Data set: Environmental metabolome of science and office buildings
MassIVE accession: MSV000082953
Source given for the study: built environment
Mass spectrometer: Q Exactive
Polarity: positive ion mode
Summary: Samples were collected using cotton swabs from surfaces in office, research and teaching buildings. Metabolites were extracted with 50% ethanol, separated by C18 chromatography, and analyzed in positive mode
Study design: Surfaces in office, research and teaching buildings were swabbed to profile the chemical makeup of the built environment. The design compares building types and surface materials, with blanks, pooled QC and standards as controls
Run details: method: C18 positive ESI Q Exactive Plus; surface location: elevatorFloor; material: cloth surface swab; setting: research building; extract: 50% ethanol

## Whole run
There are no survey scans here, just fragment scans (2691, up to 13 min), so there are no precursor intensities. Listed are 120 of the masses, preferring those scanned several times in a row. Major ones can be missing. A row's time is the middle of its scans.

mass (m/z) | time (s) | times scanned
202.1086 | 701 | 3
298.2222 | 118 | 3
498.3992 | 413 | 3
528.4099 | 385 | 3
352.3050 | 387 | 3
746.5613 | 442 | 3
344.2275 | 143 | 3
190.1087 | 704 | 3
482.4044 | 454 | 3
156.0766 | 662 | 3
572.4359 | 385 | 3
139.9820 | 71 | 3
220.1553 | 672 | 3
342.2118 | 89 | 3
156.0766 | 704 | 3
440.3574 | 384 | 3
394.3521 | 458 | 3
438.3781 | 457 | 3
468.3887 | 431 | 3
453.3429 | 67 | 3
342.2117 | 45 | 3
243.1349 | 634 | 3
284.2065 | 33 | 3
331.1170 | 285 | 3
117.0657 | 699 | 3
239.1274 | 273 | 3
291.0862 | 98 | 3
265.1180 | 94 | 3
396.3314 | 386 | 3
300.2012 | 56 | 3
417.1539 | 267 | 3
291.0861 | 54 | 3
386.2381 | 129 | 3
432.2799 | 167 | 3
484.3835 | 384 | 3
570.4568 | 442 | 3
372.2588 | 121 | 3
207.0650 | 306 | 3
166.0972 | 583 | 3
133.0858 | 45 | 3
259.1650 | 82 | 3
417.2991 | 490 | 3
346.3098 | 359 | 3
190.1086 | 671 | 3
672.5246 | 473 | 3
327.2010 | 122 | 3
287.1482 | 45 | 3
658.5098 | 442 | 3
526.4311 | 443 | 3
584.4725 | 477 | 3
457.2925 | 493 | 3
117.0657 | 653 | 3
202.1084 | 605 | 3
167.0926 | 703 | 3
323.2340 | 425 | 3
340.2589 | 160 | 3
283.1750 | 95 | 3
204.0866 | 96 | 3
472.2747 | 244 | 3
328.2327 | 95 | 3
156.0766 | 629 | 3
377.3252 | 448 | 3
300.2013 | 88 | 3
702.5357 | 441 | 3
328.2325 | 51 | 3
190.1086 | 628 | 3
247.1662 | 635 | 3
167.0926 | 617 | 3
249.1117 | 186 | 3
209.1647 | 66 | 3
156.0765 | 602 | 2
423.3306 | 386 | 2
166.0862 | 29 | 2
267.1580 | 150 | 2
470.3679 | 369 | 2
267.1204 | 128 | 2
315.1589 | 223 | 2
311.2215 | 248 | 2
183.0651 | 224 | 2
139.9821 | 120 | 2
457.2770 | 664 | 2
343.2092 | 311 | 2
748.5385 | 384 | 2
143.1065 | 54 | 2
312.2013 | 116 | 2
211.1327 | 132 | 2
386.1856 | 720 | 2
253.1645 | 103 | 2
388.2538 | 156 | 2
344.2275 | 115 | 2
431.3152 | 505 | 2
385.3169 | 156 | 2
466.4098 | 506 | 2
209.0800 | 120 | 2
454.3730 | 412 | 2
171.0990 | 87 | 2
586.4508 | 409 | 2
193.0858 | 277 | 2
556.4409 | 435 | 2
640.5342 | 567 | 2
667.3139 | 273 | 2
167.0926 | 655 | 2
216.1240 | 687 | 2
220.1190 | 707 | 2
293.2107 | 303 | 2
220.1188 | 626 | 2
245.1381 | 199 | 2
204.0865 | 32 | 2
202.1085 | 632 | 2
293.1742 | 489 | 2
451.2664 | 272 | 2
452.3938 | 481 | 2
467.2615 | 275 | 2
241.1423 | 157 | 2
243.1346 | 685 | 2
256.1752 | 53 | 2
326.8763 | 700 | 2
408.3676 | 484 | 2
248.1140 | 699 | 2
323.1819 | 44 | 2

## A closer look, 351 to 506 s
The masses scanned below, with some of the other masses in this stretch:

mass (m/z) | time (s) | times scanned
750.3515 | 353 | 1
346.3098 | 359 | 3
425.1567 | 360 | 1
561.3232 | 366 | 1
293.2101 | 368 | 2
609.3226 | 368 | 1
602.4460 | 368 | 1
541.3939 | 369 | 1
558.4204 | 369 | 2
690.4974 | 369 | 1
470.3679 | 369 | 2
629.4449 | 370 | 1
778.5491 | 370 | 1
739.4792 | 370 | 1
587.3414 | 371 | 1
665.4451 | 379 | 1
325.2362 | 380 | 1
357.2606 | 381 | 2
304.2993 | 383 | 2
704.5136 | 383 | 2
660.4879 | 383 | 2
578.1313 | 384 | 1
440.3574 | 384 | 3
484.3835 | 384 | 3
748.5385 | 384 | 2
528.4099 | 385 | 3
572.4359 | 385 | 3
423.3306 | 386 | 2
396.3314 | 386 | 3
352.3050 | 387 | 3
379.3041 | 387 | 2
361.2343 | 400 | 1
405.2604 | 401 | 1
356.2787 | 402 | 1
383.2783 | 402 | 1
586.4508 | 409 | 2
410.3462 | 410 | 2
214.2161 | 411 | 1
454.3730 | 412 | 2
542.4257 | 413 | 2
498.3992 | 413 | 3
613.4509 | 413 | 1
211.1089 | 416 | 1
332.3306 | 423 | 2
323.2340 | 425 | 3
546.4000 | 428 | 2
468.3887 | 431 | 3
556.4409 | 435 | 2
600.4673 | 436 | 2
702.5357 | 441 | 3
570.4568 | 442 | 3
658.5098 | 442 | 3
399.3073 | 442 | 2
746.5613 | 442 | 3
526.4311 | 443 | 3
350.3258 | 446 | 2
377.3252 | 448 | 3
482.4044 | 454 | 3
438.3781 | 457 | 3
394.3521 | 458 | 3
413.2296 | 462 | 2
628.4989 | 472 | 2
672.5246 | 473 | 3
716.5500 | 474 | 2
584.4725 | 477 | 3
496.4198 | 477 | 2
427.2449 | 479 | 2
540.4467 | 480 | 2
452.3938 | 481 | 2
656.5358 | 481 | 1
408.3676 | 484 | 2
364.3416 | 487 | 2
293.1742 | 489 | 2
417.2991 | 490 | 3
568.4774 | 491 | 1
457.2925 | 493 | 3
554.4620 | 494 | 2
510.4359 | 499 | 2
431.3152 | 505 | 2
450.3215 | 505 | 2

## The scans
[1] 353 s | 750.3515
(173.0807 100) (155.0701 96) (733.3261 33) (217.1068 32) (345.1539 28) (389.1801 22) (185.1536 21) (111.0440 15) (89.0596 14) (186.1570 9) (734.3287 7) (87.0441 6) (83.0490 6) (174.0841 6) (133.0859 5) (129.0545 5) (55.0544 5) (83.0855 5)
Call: Mass differences fit NH3 to 733.3261. Low-mass fragments fit 173.0807 C8H13O4+, 155.0701 C8H11O3+, 133.0859 C6H13O3+, 129.0545 C6H9O3+, 111.0440 C6H7O2+, 89.0596 C4H9O2+, 87.0441 C4H7O2+, 83.0490 C5H7O+, 55.0544 C4H7+. Ranked ion formulas (unconfirmed): C38H56NO12S+, score 0.28. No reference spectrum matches.

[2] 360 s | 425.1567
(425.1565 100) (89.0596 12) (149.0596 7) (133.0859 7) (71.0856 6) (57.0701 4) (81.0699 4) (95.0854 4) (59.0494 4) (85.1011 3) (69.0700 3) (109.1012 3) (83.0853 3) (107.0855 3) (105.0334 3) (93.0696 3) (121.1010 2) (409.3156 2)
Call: C22H26NaO7+; most likely C22H26O7 as [M+Na]+. No structure assigned. A better scan would help confirm this.
Annotated peaks: 57.0701 C4H9+; 59.0494 C3H7O+; 69.0700 C5H9+; 71.0856 C5H11+; 81.0699 C6H9+; 83.0853 C6H11+; 85.1011 C6H13+; 89.0596 C4H9O2+; 93.0696 C7H9+; 95.0854 C7H11+; 105.0334 C7H5O+; 107.0855 C8H11+; 109.1012 C8H13+; 121.1010 C9H13+; 133.0859 C6H13O3+; 149.0596 C9H9O2+; 425.1565 C22H26NaO7+ precursor

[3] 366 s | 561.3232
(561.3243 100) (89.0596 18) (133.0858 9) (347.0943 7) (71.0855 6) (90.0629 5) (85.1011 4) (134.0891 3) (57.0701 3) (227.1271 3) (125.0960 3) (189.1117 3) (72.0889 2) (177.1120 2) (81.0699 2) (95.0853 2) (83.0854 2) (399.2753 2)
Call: Low-mass fragments fit 133.0858 C6H13O3+, 125.0960 C8H13O+, 95.0853 C7H11+, 89.0596 C4H9O2+, 85.1011 C6H13+, 83.0854 C6H11+, 81.0699 C6H9+, 71.0855 C5H11+, 57.0701 C4H9+. Formula: undetermined. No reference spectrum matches.

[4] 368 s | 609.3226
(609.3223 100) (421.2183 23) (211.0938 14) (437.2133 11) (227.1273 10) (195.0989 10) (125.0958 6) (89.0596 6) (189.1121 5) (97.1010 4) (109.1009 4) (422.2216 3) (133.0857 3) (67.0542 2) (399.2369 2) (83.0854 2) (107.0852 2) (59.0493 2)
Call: Ion formula probably C30H50NaO11+.
Annotated peaks: 59.0493 C3H7O+; 67.0542 C5H7+; 83.0854 C6H11+; 89.0596 C4H9O2+; 97.1010 C7H13+; 107.0852 C8H11+; 109.1009 C8H13+; 125.0958 C8H13O+; 133.0857 C6H13O3+; 189.1121 C9H17O4+; 195.0989 C9H16NaO3+; 211.0938 C9H16NaO4+; 227.1273 C12H19O4+; 399.2369 C21H35O7+; 421.2183 C21H34NaO7+; 437.2133 C21H34NaO8+; 609.3223 C30H50NaO11+ precursor

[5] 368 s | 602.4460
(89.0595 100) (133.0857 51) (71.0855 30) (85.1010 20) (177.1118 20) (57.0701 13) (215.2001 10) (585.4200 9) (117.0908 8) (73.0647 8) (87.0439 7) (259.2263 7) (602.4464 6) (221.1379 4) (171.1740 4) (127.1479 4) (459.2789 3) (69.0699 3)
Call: [M+NH4]+ of C29H60O11; best candidate, uncertain: CCCCCCCCCOCCOCCOCCOCCOCCOCCOCCOCCOCCOCCO. Class: Organooxygen compounds.
Annotated peaks: 57.0701 C4H9+; 71.0855 C5H11+; 73.0647 C4H9O+; 85.1010 C6H13+; 87.0439 C4H7O2+; 89.0595 C4H9O2+; 117.0908 C6H13O2+; 127.1479 C9H19+; 133.0857 C6H13O3+; 171.1740 C11H23O+; 177.1118 C8H17O4+; 215.2001 C13H27O2+; 221.1379 C10H21O5+; 259.2263 C15H31O3+; 585.4200 C29H61O11+ loss of NH3; 602.4464 C29H64NO11+ precursor
Structure candidates for C29H60O11 [M+NH4]+, most likely first: 60% CCCCCCCCCOCCOCCOCCOCCOCCOCCOCCOCCOCCOCCO; 40% other

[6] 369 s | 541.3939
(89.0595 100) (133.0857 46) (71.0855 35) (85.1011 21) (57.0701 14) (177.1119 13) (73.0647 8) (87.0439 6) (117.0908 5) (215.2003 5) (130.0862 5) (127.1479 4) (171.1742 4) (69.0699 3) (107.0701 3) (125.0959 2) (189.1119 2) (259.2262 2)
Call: Tentatively CCCCCCCCCOCCOCCOCCOCCOCCOCCOCCOCCOCCO or a related isomer (C27H56O10, [M+H]+). Class: Organooxygen compounds.
Annotated peaks: 57.0701 C4H9+; 71.0855 C5H11+; 73.0647 C4H9O+; 85.1011 C6H13+; 87.0439 C4H7O2+; 89.0595 C4H9O2+; 117.0908 C6H13O2+; 133.0857 C6H13O3+; 177.1119 C8H17O4+; 215.2003 C13H27O2+
Structure candidates for C27H56O10 [M+H]+, most likely first: 41% CCCCCCCCCOCCOCCOCCOCCOCCOCCOCCOCCOCCO; 59% other

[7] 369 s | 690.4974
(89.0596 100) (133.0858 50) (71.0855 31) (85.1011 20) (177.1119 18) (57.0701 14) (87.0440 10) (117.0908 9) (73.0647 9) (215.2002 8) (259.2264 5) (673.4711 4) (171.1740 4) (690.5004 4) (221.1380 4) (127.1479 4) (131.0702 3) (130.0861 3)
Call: [M+NH4]+ of C33H68O13; best candidate, uncertain: CCCCCCCCCOCCOCCOCCOCCOCCOCCOCCOCCOCCOCCOCCOCCO. Class: Organooxygen compounds.
Annotated peaks: 57.0701 C4H9+; 71.0855 C5H11+; 73.0647 C4H9O+; 85.1011 C6H13+; 87.0440 C4H7O2+; 89.0596 C4H9O2+; 117.0908 C6H13O2+; 133.0858 C6H13O3+; 171.1740 C11H23O+; 177.1119 C8H17O4+; 215.2002 C13H27O2+; 259.2264 C15H31O3+; 673.4711 C33H69O13+ loss of NH3; 690.5004 C33H72NO13+ precursor
Structure candidates for C33H68O13 [M+NH4]+, most likely first: 53% CCCCCCCCCOCCOCCOCCOCCOCCOCCOCCOCCOCCOCCOCCOCCO; 47% other

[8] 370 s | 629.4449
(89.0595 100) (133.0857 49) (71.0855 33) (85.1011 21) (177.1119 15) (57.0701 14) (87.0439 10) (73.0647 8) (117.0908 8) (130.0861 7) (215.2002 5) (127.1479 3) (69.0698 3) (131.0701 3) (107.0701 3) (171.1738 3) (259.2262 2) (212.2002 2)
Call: Tentatively CCCCCCCCCOCCOCCOCCOCCOCCOCCOCCOCCOCCOCCOCCO or a related isomer (C31H64O12, [M+H]+).
Annotated peaks: 57.0701 C4H9+; 71.0855 C5H11+; 73.0647 C4H9O+; 85.1011 C6H13+; 87.0439 C4H7O2+; 89.0595 C4H9O2+; 117.0908 C6H13O2+; 133.0857 C6H13O3+; 177.1119 C8H17O4+; 215.2002 C13H27O2+
Structure candidates for C31H64O12 [M+H]+, most likely first: 38% CCCCCCCCCOCCOCCOCCOCCOCCOCCOCCOCCOCCOCCOCCO; 62% other

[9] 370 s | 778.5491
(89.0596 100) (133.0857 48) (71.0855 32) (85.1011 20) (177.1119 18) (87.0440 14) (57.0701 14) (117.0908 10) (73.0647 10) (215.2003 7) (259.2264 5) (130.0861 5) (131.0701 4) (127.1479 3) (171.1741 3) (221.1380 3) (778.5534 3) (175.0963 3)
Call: Tentatively CCCCCCCCCOCCOCCOCCOCCOCCOCCOCCOCCOCCOCCOCCOCCOCCOCCO or a related isomer (C37H76O15, [M+NH4]+).
Annotated peaks: 57.0701 C4H9+; 71.0855 C5H11+; 73.0647 C4H9O+; 85.1011 C6H13+; 87.0440 C4H7O2+; 89.0596 C4H9O2+; 117.0908 C6H13O2+; 131.0701 C6H11O3+; 133.0857 C6H13O3+; 177.1119 C8H17O4+; 215.2003 C13H27O2+; 259.2264 C15H31O3+; 778.5534 C37H80NO15+ precursor
Structure candidates for C37H76O15 [M+NH4]+, most likely first: 38% CCCCCCCCCOCCOCCOCCOCCOCCOCCOCCOCCOCCOCCOCCOCCOCCOCCO; 62% other

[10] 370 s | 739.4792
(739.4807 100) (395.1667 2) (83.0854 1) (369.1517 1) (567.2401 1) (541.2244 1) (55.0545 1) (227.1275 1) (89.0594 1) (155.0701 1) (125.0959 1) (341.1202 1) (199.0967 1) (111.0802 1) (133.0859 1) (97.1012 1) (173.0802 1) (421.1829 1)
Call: Ion formula probably C35H72NaO14+. This ion alone may not settle the call.
Annotated peaks: 55.0545 C4H7+; 83.0854 C6H11+; 89.0594 C4H9O2+; 97.1012 C7H13+; 111.0802 C7H11O+; 125.0959 C8H13O+; 133.0859 C6H13O3+; 155.0701 C8H11O3+; 173.0802 C8H13O4+; 199.0967 C10H15O4+; 227.1275 C12H19O4+; 739.4807 C35H72NaO14+ precursor

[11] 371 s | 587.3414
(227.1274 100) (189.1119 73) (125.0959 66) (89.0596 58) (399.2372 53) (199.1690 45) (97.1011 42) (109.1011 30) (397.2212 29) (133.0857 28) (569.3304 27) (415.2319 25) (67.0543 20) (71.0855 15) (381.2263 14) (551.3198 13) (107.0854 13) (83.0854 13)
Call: Ion formula probably C30H51O11+.
Annotated peaks: 67.0543 C5H7+; 71.0855 C5H11+; 83.0854 C6H11+; 89.0596 C4H9O2+; 97.1011 C7H13+; 107.0854 C8H11+; 109.1011 C8H13+; 125.0959 C8H13O+; 133.0857 C6H13O3+; 189.1119 C9H17O4+; 199.1690 C12H23O2+; 227.1274 C12H19O4+; 381.2263 C21H33O6+; 397.2212 C21H33O7+; 399.2372 C21H35O7+; 415.2319 C21H35O8+; 551.3198 C30H47O9+ loss of 2 H2O; 569.3304 C30H49O10+ loss of H2O

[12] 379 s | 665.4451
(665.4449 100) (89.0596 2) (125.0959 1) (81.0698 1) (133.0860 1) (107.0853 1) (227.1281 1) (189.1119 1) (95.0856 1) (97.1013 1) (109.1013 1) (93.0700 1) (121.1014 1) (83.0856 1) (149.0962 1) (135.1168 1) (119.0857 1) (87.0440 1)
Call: Ion formula probably C32H66NaO12+. This ion alone may not settle the call.
Annotated peaks: 81.0698 C6H9+; 83.0856 C6H11+; 87.0440 C4H7O2+; 89.0596 C4H9O2+; 93.0700 C7H9+; 95.0856 C7H11+; 97.1013 C7H13+; 107.0853 C8H11+; 109.1013 C8H13+; 119.0857 C9H11+; 121.1014 C9H13+; 125.0959 C8H13O+; 133.0860 C6H13O3+; 135.1168 C10H15+; 149.0962 C10H13O+; 189.1119 C9H17O4+; 227.1281 C12H19O4+; 665.4449 C32H66NaO12+ precursor

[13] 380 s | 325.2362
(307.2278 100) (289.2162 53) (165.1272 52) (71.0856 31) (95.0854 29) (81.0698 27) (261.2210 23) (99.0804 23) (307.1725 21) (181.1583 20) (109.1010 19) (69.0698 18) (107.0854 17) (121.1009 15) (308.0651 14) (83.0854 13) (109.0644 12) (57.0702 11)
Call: C19H33O4+; most likely C19H32O4 as [M+H]+. No structure assigned.
Annotated peaks: 57.0702 C4H9+; 69.0698 C5H9+; 71.0856 C5H11+; 81.0698 C6H9+; 83.0854 C6H11+; 95.0854 C7H11+; 99.0804 C6H11O+; 107.0854 C8H11+; 109.0644 C7H9O+; 109.1010 C8H13+; 121.1009 C9H13+; 165.1272 C11H17O+; 181.1583 C12H21O+; 261.2210 C18H29O+ loss of CH2O2 + H2O; 289.2162 C19H29O2+ loss of 2 H2O

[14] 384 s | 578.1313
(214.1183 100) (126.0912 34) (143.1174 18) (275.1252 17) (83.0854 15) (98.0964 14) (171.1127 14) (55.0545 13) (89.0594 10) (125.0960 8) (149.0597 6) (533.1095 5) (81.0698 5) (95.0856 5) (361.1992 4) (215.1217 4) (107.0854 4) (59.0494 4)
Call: Low-mass fragments fit 171.1127 C8H15N2O2+, 143.1174 C7H15N2O+, 126.0912 C7H12NO+, 125.0960 C8H13O+, 98.0964 C6H12N+, 89.0594 C4H9O2+, 83.0854 C6H11+, 81.0698 C6H9+, 55.0545 C4H7+. Ranked ion formulas (unconfirmed): C17H28N3O19+, score 0.19. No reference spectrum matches.

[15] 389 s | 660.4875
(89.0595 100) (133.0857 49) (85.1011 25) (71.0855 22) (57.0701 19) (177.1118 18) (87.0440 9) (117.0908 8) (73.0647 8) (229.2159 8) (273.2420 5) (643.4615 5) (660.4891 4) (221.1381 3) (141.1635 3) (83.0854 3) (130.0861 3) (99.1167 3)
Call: Tentatively CCCCCCCCCCOCCOCCOCCOCCOCCOCCOCCOCCOCCOCCOCCO or a related isomer (C32H66O12, [M+NH4]+). Class: Organooxygen compounds.
Annotated peaks: 57.0701 C4H9+; 71.0855 C5H11+; 73.0647 C4H9O+; 85.1011 C6H13+; 87.0440 C4H7O2+; 89.0595 C4H9O2+; 117.0908 C6H13O2+; 133.0857 C6H13O3+; 177.1118 C8H17O4+; 229.2159 C14H29O2+; 273.2420 C16H33O3+; 643.4615 C32H67O12+ loss of NH3; 660.4891 C32H70NO12+ precursor

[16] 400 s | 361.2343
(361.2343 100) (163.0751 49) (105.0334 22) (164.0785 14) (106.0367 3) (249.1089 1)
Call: Ion formula probably C20H34NaO4+.
Annotated peaks: 105.0334 C7H5O+; 163.0751 C10H11O2+; 361.2343 C20H34NaO4+ precursor

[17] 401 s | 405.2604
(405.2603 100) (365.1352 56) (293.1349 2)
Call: Ion formula C22H38NaO5+; adduct and structure open. This ion alone may not settle the call.

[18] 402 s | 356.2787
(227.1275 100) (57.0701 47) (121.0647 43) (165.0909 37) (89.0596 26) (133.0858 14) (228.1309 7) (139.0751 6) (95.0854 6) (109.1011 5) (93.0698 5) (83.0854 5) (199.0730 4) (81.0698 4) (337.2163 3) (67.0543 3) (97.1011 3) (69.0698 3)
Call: Likely CC(C)(C)CC(C)(C)c1ccc(OCCOCCOCCO)cc1 (C20H34O4, [M+NH4]+). Class: Benzene and substituted derivatives.
Annotated peaks: 57.0701 C4H9+ (*C(C)(C)C); 83.0854 C6H11+; 93.0698 C7H9+; 95.0854 C7H11+; 109.1011 C8H13+; 121.0647 C8H9O+; 139.0751 C8H11O2+; 165.0909 C10H13O2+; 227.1275 C12H19O4+ (*c1ccc(OCCOCCOCCO)cc1)
Structure candidates for C20H34O4 [M+NH4]+, most likely first: 71% CC(C)(C)CC(C)(C)c1ccc(OCCOCCOCCO)cc1; 29% other

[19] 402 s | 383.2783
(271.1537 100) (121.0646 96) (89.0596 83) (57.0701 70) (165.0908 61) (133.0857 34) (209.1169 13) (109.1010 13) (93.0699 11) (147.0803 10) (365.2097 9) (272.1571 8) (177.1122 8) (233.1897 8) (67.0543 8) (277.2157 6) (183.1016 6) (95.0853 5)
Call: Likely Triton X-45(n=4), CC(C)(C)CC(C)(C)c1ccc(OCCOCCOCCOCCO)cc1 (C22H38O5, [M+H]+).
Annotated peaks: 57.0701 C4H9+ (*C(C)(C)C); 67.0543 C5H7+; 93.0699 C7H9+; 95.0853 C7H11+; 109.1010 C8H13+; 121.0646 C8H9O+; 147.0803 C10H11O+; 165.0908 C10H13O2+; 183.1016 C10H15O3+; 209.1169 C12H17O3+; 233.1897 C16H25O+ (*CCOc1ccc(C(C)(C)CC(C)(C)C)cc1); 271.1537 C14H23O5+ (*c1ccc(OCCOCCOCCOCCO)cc1); 277.2157 C18H29O2+ (*CCOCCOc1ccc(C(C)(C)CC(C)(C)C)cc1)
Structure candidates for C22H38O5 [M+H]+, most likely first: 76% Triton X-45(n=4), CC(C)(C)CC(C)(C)c1ccc(OCCOCCOCCOCCO)cc1; 24% other

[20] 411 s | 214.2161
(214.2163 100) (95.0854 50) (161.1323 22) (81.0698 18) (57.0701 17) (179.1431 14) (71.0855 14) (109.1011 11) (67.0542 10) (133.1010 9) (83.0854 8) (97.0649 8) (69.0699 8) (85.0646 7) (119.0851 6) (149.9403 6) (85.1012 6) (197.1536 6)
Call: Ion formula probably C13H28NO+.
Annotated peaks: 57.0701 C4H9+; 67.0542 C5H7+; 69.0699 C5H9+; 71.0855 C5H11+; 81.0698 C6H9+; 83.0854 C6H11+; 85.0646 C5H9O+; 85.1012 C6H13+; 95.0854 C7H11+; 97.0649 C6H9O+; 109.1011 C8H13+; 214.2163 C13H28NO+ precursor

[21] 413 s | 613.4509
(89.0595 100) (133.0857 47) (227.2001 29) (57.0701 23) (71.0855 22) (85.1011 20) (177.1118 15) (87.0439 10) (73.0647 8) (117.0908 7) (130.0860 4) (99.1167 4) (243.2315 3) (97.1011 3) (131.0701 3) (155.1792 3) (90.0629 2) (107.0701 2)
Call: Tentatively CCCCCCCCCCCOCCOCCOCCOCCOCCOCCOCCOCCOCCOCCO or a related isomer (C31H64O11, [M+H]+).
Annotated peaks: 57.0701 C4H9+; 71.0855 C5H11+; 73.0647 C4H9O+; 85.1011 C6H13+; 87.0439 C4H7O2+; 89.0595 C4H9O2+; 117.0908 C6H13O2+; 133.0857 C6H13O3+; 177.1118 C8H17O4+; 227.2001 C14H27O2+

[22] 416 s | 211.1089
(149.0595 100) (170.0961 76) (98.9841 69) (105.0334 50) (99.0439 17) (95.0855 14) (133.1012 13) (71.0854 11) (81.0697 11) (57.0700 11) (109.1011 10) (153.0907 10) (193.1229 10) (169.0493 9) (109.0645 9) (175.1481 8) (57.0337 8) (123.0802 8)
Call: Ion formula probably C8H20O4P+. This spectrum alone may not be enough to confirm it. Much of the strong signal is not assigned to this ion.

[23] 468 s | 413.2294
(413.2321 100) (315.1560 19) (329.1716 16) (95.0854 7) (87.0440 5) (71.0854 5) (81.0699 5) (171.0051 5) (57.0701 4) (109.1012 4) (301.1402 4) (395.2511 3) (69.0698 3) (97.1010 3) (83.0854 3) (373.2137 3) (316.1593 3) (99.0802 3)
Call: Low-mass fragments fit 109.1012 C8H13+, 99.0802 C6H11O+, 97.1010 C7H13+, 95.0854 C7H11+, 87.0440 C4H7O2+, 83.0854 C6H11+, 81.0699 C6H9+, 71.0854 C5H11+, 69.0698 C5H9+, 57.0701 C4H9+. Ranked ion formulas (unconfirmed): C18H38O8P+, score 0.37; C23H34NaO5+, score 0.09. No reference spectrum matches.

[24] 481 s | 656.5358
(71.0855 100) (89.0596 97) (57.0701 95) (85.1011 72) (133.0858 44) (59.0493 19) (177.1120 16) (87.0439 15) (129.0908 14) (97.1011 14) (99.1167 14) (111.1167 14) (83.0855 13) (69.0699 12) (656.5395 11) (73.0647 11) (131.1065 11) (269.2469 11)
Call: Low-mass fragments fit 133.0858 C6H13O3+, 131.1065 C7H15O2+, 129.0908 C7H13O2+, 111.1167 C8H15+, 99.1167 C7H15+, 97.1011 C7H13+, 89.0596 C4H9O2+, 87.0439 C4H7O2+, 85.1011 C6H13+, 83.0855 C6H11+, 73.0647 C4H9O+, 71.0855 C5H11+, 69.0699 C5H9+, 59.0493 C3H7O+, 57.0701 C4H9+. Formula: undetermined. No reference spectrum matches.

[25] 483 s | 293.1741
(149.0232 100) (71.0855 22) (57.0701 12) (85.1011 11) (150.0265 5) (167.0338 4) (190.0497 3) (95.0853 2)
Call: C17H25O4+; most likely C17H24O4 as [M+H]+. No structure assigned. Class: Benzene and substituted derivatives.
Annotated peaks: 57.0701 C4H9+; 71.0855 C5H11+; 85.1011 C6H13+; 149.0232 C8H5O3+
Structure candidates for C17H24O4 [M+H]+, most likely first: 18% monoisononyl phthalate, CC(C)CCCCCCOC(=O)c1ccccc1C(=O)O; 17% 2-nonoxycarbonylbenzoic acid, CCCCCCCCCOC(=O)c1ccccc1C(=O)O; 65% other

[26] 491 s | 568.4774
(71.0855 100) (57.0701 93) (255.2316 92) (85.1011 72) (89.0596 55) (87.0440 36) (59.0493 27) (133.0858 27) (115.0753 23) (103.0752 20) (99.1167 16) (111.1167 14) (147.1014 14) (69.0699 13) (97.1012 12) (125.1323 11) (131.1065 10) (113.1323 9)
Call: C30H66NO8+; most likely C30H62O8 as [M+NH4]+. No structure assigned. Class: Organooxygen compounds.
Annotated peaks: 57.0701 C4H9+; 59.0493 C3H7O+; 69.0699 C5H9+; 71.0855 C5H11+; 85.1011 C6H13+; 87.0440 C4H7O2+; 97.1012 C7H13+; 99.1167 C7H15+; 103.0752 C5H11O2+; 111.1167 C8H15+; 113.1323 C8H17+; 115.0753 C6H11O2+; 125.1323 C9H17+; 131.1065 C7H15O2+; 147.1014 C7H15O3+; 255.2316 C16H31O2+
Structure candidates for C30H62O8 [M+NH4]+, most likely first: 20% CCCCCCCCCCCCCOCC(C)OCC(C)OCC(C)OCCOCCOCCOCCO; 5% CCCCCCCCCCCCCOCCOCCOCCOCCOCCOCCOCCOC(C)C; 75% other

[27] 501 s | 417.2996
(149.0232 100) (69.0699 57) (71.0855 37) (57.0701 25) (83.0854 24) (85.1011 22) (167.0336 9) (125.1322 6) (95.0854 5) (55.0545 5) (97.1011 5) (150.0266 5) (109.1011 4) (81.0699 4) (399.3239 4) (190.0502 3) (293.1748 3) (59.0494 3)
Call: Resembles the [M+H]+ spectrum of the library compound (CC(CC(=O)OCC=CCO)C1CCC2C3CCC4CC(O)CCC4(C)C3CCC12C, m/z 433.3312); the precursor differs by -CH4. So [M+H]+ of C26H40O4. The link is tentative.
Annotated peaks: 55.0545 C4H7+; 57.0701 C4H9+; 69.0699 C5H9+; 71.0855 C5H11+; 83.0854 C6H11+; 85.1011 C6H13+; 125.1322 C9H17+; 149.0232 C8H5O3+; 167.0336 C8H7O4+

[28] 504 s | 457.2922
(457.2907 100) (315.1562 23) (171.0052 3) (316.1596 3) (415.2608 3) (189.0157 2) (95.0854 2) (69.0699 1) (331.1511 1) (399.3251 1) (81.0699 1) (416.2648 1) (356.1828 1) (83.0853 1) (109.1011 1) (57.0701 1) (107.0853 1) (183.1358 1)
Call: C26H42NaO5+; most likely C26H42O5 as [M+Na]+. No structure assigned.
Annotated peaks: 57.0701 C4H9+; 69.0699 C5H9+; 81.0699 C6H9+; 83.0853 C6H11+; 95.0854 C7H11+; 107.0853 C8H11+; 109.1011 C8H13+; 189.0157 C8H6NaO4+; 315.1562 C17H24NaO4+; 331.1511 C17H24NaO5+; 457.2907 C26H42NaO5+ precursor

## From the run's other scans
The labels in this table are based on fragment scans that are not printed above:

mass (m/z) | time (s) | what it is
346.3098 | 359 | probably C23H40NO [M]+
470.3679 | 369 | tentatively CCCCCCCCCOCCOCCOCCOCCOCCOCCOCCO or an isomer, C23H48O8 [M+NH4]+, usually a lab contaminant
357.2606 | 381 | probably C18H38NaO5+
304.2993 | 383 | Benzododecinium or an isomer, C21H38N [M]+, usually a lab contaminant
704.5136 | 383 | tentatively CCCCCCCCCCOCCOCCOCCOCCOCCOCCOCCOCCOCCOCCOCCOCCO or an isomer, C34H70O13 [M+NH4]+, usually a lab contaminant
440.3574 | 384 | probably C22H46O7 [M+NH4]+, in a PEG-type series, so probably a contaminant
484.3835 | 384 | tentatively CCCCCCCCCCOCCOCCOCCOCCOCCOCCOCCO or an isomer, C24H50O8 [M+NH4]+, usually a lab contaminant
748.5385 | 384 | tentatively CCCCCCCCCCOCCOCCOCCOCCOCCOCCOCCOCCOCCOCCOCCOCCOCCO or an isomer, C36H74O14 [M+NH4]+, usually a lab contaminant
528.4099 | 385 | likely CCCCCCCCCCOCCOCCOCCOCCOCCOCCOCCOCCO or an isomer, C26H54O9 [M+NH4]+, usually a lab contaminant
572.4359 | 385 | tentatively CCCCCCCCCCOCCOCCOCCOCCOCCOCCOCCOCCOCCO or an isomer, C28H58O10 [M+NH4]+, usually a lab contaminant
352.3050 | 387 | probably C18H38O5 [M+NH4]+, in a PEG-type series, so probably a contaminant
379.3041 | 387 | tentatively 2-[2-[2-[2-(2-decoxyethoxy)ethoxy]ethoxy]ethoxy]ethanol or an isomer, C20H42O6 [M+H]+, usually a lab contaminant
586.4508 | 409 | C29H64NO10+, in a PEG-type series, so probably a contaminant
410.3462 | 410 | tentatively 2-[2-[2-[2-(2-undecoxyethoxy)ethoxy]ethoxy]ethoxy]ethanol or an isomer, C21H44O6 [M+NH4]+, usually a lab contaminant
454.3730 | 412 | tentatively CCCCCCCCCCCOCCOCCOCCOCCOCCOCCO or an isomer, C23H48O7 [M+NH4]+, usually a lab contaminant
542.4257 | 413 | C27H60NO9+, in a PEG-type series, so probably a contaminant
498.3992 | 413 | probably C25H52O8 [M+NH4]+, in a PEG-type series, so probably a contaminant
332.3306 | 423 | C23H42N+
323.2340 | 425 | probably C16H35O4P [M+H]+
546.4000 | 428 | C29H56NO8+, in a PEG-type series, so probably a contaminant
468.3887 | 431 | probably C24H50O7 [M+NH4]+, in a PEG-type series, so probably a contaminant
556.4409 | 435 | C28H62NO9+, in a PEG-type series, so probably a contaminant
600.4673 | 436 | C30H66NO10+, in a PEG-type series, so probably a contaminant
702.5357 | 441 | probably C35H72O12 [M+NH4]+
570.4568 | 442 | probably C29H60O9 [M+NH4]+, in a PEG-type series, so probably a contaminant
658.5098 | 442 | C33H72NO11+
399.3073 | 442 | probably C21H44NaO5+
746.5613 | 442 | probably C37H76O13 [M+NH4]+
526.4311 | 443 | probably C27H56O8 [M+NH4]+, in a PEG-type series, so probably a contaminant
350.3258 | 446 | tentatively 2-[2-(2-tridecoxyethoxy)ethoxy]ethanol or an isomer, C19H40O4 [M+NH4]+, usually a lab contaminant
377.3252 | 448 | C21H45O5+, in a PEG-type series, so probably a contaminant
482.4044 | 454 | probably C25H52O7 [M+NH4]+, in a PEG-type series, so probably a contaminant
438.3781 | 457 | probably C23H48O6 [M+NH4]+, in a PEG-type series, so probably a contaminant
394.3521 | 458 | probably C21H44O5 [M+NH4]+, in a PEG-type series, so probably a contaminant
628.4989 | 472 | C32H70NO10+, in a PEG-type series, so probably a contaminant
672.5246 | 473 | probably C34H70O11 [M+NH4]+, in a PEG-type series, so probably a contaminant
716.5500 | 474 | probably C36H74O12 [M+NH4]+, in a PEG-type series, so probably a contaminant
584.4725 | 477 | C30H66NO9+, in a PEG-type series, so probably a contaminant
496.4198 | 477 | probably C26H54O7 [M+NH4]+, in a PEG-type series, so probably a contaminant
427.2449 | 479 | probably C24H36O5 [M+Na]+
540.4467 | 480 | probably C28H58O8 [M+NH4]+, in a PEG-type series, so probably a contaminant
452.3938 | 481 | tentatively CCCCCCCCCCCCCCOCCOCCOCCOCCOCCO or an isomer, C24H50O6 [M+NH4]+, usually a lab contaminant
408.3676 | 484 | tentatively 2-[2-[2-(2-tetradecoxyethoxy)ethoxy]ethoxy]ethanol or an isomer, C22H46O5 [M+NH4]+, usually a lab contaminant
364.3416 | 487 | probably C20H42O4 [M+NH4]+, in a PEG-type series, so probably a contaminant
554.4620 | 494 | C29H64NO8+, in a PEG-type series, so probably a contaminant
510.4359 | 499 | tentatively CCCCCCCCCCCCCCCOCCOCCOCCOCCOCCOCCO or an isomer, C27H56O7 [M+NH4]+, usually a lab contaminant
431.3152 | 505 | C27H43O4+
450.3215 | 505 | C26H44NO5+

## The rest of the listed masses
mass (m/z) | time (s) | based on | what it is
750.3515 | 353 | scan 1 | not assigned
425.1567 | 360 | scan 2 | probably C22H26O7 [M+Na]+
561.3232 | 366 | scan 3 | not assigned
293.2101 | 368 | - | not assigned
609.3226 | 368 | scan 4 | tentatively C30H50NaO11+
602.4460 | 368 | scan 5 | tentatively CCCCCCCCCOCCOCCOCCOCCOCCOCCOCCOCCOCCOCCO, C29H60O11 [M+NH4]+, usually a lab contaminant
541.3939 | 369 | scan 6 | tentatively CCCCCCCCCOCCOCCOCCOCCOCCOCCOCCOCCOCCO or an isomer, C27H56O10 [M+H]+, usually a lab contaminant
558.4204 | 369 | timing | probably [M+NH4]+ of the molecule that gives 541.3939 (tentatively CCCCCCCCCOCCOCCOCCOCCOCCOCCOCCOCCOCCO or an isomer), usually a lab contaminant
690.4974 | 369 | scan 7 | tentatively CCCCCCCCCOCCOCCOCCOCCOCCOCCOCCOCCOCCOCCOCCOCCO, C33H68O13 [M+NH4]+, usually a lab contaminant
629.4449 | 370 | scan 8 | tentatively CCCCCCCCCOCCOCCOCCOCCOCCOCCOCCOCCOCCOCCOCCO or an isomer, C31H64O12 [M+H]+, usually a lab contaminant
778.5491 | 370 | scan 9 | tentatively CCCCCCCCCOCCOCCOCCOCCOCCOCCOCCOCCOCCOCCOCCOCCOCCOCCO or an isomer, C37H76O15 [M+NH4]+, usually a lab contaminant
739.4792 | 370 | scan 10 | tentatively C35H72NaO14+
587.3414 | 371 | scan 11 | tentatively C30H51O11+
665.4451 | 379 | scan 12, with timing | probably [M+Na]+ of the molecule that gives 660.4879 (tentatively CCCCCCCCCCOCCOCCOCCOCCOCCOCCOCCOCCOCCOCCOCCO or an isomer), usually a lab contaminant
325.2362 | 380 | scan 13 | probably C19H32O4 [M+H]+
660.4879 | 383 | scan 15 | tentatively CCCCCCCCCCOCCOCCOCCOCCOCCOCCOCCOCCOCCOCCOCCO or an isomer, C32H66O12 [M+NH4]+, usually a lab contaminant
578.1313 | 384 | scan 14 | not assigned
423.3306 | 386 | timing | probably [M+H]+ of the molecule that gives 440.3574 (C22H46O7), in a PEG-type series, so probably a contaminant
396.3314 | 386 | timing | probably [M+NH4]+ of the molecule that gives 379.3041 (C20H42O6), usually a lab contaminant
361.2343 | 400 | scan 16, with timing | probably [M+Na]+ of the molecule that gives 356.2787 (likely CC(C)(C)CC(C)(C)c1ccc(OCCOCCOCCO)cc1), usually a lab contaminant
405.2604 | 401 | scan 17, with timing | probably [M+Na]+ of the molecule that gives 383.2783 (likely Triton X-45(n=4)), usually a lab contaminant
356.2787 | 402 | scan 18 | likely CC(C)(C)CC(C)(C)c1ccc(OCCOCCOCCO)cc1, C20H34O4 [M+NH4]+, usually a lab contaminant
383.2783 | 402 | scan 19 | likely Triton X-45(n=4), C22H38O5 [M+H]+, usually a lab contaminant
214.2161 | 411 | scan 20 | tentatively C13H28NO+
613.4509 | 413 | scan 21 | tentatively CCCCCCCCCCCOCCOCCOCCOCCOCCOCCOCCOCCOCCOCCO or an isomer, C31H64O11 [M+H]+, usually a lab contaminant
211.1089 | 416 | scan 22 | tentatively C8H20O4P+ (the spectrum may be mixed)
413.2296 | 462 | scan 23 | not assigned
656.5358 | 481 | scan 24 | not assigned
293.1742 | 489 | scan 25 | probably C17H24O4 [M+H]+
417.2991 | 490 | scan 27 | probably C26H40O4 [M+H]+
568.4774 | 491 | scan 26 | probably C30H62O8 [M+NH4]+, in a PEG-type series, so probably a contaminant
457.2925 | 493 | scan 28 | probably C26H42O5 [M+Na]+

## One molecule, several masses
- At 369 s, 2 masses probably come from one molecule, tentatively CCCCCCCCCOCCOCCOCCOCCOCCOCCOCCOCCOCCO or an isomer (C27H56O10), usually a lab contaminant: 541.3939 [M+H]+ and 558.4204 [M+NH4]+.
- At 383 s, 2 masses probably come from one molecule, tentatively CCCCCCCCCCOCCOCCOCCOCCOCCOCCOCCOCCOCCOCCOCCO or an isomer (C32H66O12), usually a lab contaminant: 660.4879 [M+NH4]+ and 665.4451 [M+Na]+.
- At 384 s, 2 masses probably come from one molecule, C22H46O7, in a PEG-type series, so probably a contaminant: 440.3574 [M+NH4]+ and 423.3306 [M+H]+.
- At 387 s, 2 masses probably come from one molecule, tentatively 2-[2-[2-[2-(2-decoxyethoxy)ethoxy]ethoxy]ethoxy]ethanol or an isomer (C20H42O6), usually a lab contaminant: 379.3041 [M+H]+ and 396.3314 [M+NH4]+.
- At 402 s, 2 masses probably come from one molecule, likely CC(C)(C)CC(C)(C)c1ccc(OCCOCCOCCO)cc1 (C20H34O4), usually a lab contaminant: 356.2787 [M+NH4]+ and 361.2343 [M+Na]+.
- At 402 s, 2 masses probably come from one molecule, likely Triton X-45(n=4) (C22H38O5), usually a lab contaminant: 383.2783 [M+H]+ and 405.2604 [M+Na]+.